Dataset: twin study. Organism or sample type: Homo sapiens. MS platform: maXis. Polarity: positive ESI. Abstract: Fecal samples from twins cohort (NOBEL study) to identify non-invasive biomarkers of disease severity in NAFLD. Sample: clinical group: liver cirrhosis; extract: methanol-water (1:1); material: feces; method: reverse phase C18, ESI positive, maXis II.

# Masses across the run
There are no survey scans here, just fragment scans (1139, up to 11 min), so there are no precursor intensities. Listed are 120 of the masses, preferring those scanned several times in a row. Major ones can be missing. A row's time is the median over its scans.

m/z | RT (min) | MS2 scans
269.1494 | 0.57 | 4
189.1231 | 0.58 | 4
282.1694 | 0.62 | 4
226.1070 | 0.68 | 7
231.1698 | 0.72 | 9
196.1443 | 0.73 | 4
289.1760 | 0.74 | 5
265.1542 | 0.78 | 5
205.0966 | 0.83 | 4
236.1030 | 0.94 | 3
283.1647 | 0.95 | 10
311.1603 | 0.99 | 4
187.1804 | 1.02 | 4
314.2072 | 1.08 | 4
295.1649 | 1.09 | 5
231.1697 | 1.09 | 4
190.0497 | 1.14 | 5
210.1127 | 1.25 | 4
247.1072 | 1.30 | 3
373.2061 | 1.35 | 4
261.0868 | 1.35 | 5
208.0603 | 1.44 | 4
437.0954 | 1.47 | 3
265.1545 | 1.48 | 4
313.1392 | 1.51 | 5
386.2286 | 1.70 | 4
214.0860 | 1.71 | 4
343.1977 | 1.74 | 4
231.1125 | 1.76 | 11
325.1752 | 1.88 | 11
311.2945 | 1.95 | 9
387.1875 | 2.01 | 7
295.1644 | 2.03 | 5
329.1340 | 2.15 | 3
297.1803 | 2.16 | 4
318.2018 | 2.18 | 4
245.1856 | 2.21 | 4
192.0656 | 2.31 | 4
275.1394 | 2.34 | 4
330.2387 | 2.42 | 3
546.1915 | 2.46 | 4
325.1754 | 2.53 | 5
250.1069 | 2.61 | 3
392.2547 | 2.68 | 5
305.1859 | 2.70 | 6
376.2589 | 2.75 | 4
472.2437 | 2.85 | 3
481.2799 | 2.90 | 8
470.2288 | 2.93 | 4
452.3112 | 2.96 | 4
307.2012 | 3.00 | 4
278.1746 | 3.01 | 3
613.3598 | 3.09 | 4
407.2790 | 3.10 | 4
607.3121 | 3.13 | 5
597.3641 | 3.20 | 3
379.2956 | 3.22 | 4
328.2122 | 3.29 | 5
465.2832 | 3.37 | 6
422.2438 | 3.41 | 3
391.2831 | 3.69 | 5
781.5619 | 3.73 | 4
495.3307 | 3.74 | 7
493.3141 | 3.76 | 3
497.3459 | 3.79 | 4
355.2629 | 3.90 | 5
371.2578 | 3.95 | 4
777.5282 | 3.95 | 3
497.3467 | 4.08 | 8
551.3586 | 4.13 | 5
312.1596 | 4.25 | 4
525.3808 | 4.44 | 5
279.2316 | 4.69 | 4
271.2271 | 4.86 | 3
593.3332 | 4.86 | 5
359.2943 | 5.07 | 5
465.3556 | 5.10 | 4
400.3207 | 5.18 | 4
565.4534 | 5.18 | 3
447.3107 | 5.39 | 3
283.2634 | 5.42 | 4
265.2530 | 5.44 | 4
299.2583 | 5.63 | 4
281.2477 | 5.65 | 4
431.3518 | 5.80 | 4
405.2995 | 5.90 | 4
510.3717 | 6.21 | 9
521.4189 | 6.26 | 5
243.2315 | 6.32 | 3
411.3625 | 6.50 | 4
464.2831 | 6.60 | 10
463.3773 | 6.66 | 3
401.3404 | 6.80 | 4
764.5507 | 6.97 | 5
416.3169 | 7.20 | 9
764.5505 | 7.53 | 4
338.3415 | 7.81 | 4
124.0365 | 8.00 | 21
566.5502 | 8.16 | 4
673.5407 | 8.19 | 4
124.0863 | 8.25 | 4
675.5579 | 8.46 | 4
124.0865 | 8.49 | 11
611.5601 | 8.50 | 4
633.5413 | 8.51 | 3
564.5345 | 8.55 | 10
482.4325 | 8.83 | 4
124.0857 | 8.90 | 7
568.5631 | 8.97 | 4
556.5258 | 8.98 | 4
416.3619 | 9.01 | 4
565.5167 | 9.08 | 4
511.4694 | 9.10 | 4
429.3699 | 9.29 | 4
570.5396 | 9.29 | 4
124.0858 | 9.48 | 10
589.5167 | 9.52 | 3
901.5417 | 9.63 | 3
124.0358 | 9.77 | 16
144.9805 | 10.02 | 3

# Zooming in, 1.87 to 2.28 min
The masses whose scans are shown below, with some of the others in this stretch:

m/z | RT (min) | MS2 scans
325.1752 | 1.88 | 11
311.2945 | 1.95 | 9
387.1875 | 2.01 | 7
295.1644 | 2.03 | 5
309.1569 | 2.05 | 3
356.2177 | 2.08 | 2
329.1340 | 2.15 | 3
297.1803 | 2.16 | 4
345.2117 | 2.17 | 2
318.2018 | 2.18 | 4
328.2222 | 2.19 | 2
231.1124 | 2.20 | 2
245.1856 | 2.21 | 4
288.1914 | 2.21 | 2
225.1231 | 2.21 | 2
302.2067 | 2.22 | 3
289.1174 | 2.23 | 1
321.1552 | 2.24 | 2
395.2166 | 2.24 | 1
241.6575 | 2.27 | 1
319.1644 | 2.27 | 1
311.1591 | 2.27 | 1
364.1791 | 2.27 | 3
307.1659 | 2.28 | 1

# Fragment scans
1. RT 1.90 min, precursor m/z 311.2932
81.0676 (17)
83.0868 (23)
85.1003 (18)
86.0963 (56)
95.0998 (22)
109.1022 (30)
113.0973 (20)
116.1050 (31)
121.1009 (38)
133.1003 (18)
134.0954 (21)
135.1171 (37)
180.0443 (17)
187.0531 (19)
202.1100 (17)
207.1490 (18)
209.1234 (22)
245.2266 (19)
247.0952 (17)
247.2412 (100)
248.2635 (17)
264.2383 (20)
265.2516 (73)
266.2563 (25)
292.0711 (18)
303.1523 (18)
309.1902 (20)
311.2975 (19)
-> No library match. No confident formula. Precursor loses C2H6O to 265.2516. By mass alone: 86.0963 C5H12N+. Commonly read as 86.0963 (leucine or isoleucine immonium), though other structures fit.

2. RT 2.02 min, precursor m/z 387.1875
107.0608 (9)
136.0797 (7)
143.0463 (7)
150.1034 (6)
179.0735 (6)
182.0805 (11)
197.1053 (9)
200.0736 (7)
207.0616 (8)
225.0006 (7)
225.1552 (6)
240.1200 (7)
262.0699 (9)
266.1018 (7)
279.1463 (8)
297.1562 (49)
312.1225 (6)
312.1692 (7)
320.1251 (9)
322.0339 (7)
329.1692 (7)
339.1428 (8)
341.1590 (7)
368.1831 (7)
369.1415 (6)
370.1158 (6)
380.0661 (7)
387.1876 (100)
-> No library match. No confident formula. By mass alone: 107.0608 C6H7N2+.

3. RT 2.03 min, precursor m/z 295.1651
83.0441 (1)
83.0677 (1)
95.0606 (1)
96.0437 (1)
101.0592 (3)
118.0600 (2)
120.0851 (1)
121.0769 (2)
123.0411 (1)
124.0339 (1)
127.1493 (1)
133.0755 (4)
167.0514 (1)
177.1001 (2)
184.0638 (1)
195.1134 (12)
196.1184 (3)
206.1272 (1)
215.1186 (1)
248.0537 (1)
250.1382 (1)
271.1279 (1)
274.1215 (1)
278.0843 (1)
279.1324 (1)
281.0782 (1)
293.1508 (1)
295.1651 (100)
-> Tentative composition C15H23N2O4+.

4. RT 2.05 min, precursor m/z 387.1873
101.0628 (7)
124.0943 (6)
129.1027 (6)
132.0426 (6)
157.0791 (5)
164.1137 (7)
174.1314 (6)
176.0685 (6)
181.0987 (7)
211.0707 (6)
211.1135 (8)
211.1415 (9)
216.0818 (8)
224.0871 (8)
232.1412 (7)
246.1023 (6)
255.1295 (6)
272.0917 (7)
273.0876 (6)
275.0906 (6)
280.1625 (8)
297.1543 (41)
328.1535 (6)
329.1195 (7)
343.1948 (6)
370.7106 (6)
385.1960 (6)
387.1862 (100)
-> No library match. No confident formula.

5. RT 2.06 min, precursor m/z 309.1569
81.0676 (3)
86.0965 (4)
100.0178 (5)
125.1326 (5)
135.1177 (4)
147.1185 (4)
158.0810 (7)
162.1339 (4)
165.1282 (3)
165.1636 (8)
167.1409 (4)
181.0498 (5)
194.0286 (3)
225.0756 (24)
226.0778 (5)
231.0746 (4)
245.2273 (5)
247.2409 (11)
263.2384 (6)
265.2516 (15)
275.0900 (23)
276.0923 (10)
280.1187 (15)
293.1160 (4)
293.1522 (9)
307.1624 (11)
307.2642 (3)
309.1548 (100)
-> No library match. No confident formula. By mass alone: 158.0810 C7H12NO3+, 125.1326 C9H17+, 86.0965 C5H12N+. Commonly read as 86.0965 (leucine or isoleucine immonium), though other structures fit.

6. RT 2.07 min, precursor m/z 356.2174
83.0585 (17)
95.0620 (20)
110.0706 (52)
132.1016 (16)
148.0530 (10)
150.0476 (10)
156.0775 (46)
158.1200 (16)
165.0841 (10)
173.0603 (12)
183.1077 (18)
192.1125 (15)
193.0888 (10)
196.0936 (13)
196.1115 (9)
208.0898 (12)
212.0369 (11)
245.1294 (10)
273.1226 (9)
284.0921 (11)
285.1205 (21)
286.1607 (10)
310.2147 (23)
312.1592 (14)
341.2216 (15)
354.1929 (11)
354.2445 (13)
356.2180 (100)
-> Tentative composition C17H30N3O5+.

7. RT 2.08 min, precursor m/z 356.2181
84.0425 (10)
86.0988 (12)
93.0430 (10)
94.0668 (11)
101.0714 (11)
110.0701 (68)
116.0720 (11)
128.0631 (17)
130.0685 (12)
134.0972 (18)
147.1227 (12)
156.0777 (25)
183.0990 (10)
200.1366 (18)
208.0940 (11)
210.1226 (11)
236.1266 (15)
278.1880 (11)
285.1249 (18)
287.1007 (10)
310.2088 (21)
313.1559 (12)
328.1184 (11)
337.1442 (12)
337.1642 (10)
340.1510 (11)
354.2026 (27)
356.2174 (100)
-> Tentative composition C17H30N3O5+. This scan alone may not settle the call.

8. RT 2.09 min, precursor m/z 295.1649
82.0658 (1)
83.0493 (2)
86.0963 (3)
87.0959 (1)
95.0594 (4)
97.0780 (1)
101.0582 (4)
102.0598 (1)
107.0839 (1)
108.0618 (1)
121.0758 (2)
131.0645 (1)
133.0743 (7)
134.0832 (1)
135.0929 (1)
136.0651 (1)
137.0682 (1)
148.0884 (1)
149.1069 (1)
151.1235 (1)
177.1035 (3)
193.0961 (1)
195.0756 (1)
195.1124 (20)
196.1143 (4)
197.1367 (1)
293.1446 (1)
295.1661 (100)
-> Ion C15H23N2O4+, likely [M+H]+ of C15H22N2O4; structure open. This scan alone may not settle the call. Estimated probability 0.86.
Annotated peaks:
83.0493 = C5H7O+
86.0963 = C5H12N+
95.0594 = C5H7N2+
121.0758 = C7H9N2+
149.1069 = C9H13N2+
195.1124 = C10H15N2O2+
295.1661 = precursor
Candidates for C15H22N2O4 [M+H]+, with the chance of each:
H-Leu-Tyr-OH, CC(C)CC(N)C(=O)NC(Cc1ccc(O)cc1)C(=O)O, p=12%
Ile-Tyr, CCC(C)C(N)C(=O)NC(Cc1ccc(O)cc1)C(=O)O, p=7%
other, p=81%

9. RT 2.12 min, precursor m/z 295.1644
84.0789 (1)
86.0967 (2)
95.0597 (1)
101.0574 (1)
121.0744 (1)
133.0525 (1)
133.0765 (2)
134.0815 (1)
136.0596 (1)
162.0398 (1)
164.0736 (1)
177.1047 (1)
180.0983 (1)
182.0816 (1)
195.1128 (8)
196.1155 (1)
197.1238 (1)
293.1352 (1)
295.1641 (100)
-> Tentative composition C15H23N2O4+. Estimated probability 0.61.
Annotated peaks:
86.0967 = C5H12N+
95.0597 = C5H7N2+
133.0765 = C8H9N2+
136.0596 = C4H10NO4+
182.0816 = C9H12NO3+
195.1128 = C10H15N2O2+
295.1641 = precursor

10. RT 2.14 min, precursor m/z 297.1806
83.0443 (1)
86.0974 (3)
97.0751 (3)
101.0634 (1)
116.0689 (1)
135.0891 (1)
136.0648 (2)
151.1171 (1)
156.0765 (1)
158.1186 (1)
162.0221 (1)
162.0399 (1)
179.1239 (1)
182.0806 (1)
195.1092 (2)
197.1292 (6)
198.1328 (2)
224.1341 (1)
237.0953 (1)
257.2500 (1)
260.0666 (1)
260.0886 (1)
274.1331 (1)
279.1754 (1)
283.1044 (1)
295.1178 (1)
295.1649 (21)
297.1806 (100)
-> Tentative composition C15H25N2O4+. This scan alone may not settle the call.

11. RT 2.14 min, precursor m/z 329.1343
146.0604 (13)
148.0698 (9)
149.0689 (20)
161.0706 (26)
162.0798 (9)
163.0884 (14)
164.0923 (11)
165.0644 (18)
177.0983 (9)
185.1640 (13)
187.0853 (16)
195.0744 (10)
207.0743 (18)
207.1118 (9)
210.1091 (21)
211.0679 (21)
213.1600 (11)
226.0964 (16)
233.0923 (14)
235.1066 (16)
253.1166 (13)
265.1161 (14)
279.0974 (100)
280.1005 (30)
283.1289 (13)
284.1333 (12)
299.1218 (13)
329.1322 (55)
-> Ion C14H21N2O7+, likely [M+H]+ of C14H20N2O7; structure open. Estimated probability 0.88.
Annotated peaks:
146.0604 = C9H8NO+
161.0706 = C9H9N2O+
165.0644 = C8H9N2O2+
187.0853 = C11H11N2O+
207.1118 = C11H15N2O2+
213.1600 = C11H21N2O2+
233.0923 = C12H13N2O3+
235.1066 = C12H15N2O3+ loss of C2H6O4
279.0974 = C13H15N2O5+
283.1289 = C13H19N2O5+ loss of CH2O2
299.1218 = C13H19N2O6+ loss of CH2O
329.1322 = precursor
Candidates for C14H20N2O7 [M+H]+, with the chance of each:
CC=C(NC1=C(OC)C(=NCC(=O)O)CC(O)(CO)C1)C(=O)O, p=21%
COC1=C(NC(C(=O)O)C(C)O)C=C(CO)CC1=NCC(=O)O (in silico), p=7%
other, p=72%

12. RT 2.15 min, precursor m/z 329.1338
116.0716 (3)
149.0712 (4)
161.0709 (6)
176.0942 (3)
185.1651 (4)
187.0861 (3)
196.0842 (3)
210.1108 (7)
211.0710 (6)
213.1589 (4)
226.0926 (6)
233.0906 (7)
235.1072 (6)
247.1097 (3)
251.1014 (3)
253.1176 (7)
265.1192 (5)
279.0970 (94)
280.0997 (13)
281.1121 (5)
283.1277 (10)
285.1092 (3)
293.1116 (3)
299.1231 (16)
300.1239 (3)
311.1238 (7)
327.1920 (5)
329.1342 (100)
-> Ion C14H21N2O7+, likely [M+H]+ of C14H20N2O7; structure open. Estimated probability 0.94.
Annotated peaks:
161.0709 = C9H9N2O+
211.0710 = C9H11N2O4+
213.1589 = C11H21N2O2+
233.0906 = C12H13N2O3+
235.1072 = C12H15N2O3+ loss of C2H6O4
253.1176 = C12H17N2O4+ loss of C2H4O3
279.0970 = C13H15N2O5+
281.1121 = C13H17N2O5+ loss of CH4O2
283.1277 = C13H19N2O5+ loss of CH2O2
299.1231 = C13H19N2O6+ loss of CH2O
311.1238 = C14H19N2O6+ loss of H2O
329.1342 = precursor
Candidates for C14H20N2O7 [M+H]+, with the chance of each:
COC1=C(NCC(=O)O)C=C(CO)CC1=NC(C(=O)O)C(C)O (in silico), p=11%
CC=C(NC1=C(OC)C(=NCC(=O)O)CC(O)(CO)C1)C(=O)O, p=8%
other, p=81%

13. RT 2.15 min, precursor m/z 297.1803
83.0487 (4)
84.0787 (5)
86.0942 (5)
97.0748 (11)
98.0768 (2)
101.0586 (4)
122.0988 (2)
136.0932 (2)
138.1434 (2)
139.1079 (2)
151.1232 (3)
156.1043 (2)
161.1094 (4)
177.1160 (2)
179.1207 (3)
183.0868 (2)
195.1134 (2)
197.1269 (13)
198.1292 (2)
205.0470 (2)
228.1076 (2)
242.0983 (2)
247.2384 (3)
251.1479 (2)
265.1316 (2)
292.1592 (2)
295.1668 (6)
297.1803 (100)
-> Tentative composition C15H25N2O4+. This scan alone may not settle the call.

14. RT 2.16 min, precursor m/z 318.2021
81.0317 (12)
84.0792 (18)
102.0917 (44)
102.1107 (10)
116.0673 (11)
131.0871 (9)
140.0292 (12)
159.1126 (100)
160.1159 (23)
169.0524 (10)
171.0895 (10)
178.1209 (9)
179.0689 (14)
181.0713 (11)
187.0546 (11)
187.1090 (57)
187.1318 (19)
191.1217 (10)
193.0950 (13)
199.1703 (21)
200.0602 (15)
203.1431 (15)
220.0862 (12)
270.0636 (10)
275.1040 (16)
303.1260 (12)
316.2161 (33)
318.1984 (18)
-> Ion C14H28N3O5+, likely [M+H]+ of C14H27N3O5; structure open. This scan alone may not settle the call. Estimated probability 0.83.
Annotated peaks:
81.0317 = C3H3N3+•
102.0917 = C5H12NO+
159.1126 = C7H15N2O2+
187.1090 = C11H13N3+•
187.1318 = C10H19O3+
318.1984 = precursor
Candidates for C14H27N3O5 [M+H]+, with the chance of each:
Ser-Ile-Val, CCC(C)C(NC(=O)C(N)CO)C(=O)NC(C(=O)O)C(C)C, p=21%
Ser-Leu-Val, CC(C)CC(NC(=O)C(N)CO)C(=O)NC(C(=O)O)C(C)C, p=15%
Leu-Ser-Val, CC(C)CC(N)C(=O)NC(CO)C(=O)NC(C(=O)O)C(C)C, p=3%
other, p=61%

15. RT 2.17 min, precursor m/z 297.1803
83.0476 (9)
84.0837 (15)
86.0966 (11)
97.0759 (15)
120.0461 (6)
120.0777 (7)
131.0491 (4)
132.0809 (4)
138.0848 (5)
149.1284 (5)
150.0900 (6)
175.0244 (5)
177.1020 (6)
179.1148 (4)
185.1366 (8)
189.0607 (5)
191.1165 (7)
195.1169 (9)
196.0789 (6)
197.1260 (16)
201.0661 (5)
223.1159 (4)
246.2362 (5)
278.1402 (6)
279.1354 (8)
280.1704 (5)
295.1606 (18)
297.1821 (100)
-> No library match. No confident formula. By mass alone: 149.1284 C6H17N2O2+, 132.0809 C9H10N+, 97.0759 C5H9N2+, 86.0966 C5H12N+. Commonly read as 86.0966 (leucine or isoleucine immonium), though other structures fit.

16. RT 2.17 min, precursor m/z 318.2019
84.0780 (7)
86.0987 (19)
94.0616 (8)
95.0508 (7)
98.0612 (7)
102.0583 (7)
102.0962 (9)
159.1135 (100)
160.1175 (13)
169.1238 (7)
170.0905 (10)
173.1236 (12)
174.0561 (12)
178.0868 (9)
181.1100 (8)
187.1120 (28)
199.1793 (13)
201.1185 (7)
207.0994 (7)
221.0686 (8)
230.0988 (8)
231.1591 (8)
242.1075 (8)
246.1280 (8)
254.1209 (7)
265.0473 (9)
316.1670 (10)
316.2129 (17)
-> Tentative composition C14H28N3O5+. This scan alone may not settle the call.

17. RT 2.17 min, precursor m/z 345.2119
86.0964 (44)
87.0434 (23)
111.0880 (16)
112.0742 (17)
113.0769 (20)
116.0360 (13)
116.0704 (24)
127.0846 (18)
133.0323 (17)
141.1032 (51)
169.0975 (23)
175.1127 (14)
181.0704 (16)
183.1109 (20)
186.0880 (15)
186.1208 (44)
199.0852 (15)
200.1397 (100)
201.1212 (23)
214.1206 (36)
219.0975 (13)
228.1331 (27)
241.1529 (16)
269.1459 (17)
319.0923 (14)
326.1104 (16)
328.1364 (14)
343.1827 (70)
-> Tentative composition C15H29N4O5+. This scan alone may not settle the call.

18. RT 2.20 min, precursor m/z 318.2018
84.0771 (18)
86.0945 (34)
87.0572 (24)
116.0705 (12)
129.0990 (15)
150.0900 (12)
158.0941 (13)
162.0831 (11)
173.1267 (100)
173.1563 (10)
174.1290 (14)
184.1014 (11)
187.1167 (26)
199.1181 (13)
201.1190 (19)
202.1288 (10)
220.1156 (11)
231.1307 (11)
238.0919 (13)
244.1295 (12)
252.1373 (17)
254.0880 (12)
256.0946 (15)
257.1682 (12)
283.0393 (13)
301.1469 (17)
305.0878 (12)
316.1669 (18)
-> Tentative composition C14H28N3O5+. This scan alone may not settle the call. Much of the strong signal is not assigned to this ion.

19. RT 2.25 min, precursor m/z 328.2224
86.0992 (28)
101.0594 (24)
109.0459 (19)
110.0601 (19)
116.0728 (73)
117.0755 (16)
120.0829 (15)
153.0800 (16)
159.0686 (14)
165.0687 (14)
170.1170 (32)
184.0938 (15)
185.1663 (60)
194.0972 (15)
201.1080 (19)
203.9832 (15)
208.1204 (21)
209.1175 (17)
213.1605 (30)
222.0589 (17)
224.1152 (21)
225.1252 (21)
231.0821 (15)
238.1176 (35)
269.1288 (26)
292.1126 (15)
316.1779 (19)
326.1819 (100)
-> Ion formula C16H30N3O4+; adduct and structure open. This scan alone may not settle the call. Much of the strong signal is not assigned to this ion.

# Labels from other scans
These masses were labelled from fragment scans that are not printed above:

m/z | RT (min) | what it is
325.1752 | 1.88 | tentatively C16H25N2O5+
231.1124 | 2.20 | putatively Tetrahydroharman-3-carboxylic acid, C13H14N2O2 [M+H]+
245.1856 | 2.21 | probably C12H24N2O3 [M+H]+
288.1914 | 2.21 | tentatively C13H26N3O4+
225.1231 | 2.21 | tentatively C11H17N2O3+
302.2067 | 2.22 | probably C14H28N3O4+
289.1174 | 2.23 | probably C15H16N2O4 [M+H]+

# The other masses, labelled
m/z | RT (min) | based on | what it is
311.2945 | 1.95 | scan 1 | unlabelled
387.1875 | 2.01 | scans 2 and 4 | unlabelled
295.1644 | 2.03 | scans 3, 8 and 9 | probably C15H22N2O4 [M+H]+
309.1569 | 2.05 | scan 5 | unlabelled
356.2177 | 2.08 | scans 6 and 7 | tentatively C17H30N3O5+
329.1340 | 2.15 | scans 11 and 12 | probably C14H20N2O7 [M+H]+
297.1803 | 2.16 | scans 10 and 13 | tentatively C15H25N2O4+
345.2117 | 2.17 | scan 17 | tentatively C15H29N4O5+
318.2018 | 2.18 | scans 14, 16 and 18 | probably C14H27N3O5 [M+H]+
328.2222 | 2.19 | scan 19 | probably C16H30N3O4+ (the spectrum may be mixed)
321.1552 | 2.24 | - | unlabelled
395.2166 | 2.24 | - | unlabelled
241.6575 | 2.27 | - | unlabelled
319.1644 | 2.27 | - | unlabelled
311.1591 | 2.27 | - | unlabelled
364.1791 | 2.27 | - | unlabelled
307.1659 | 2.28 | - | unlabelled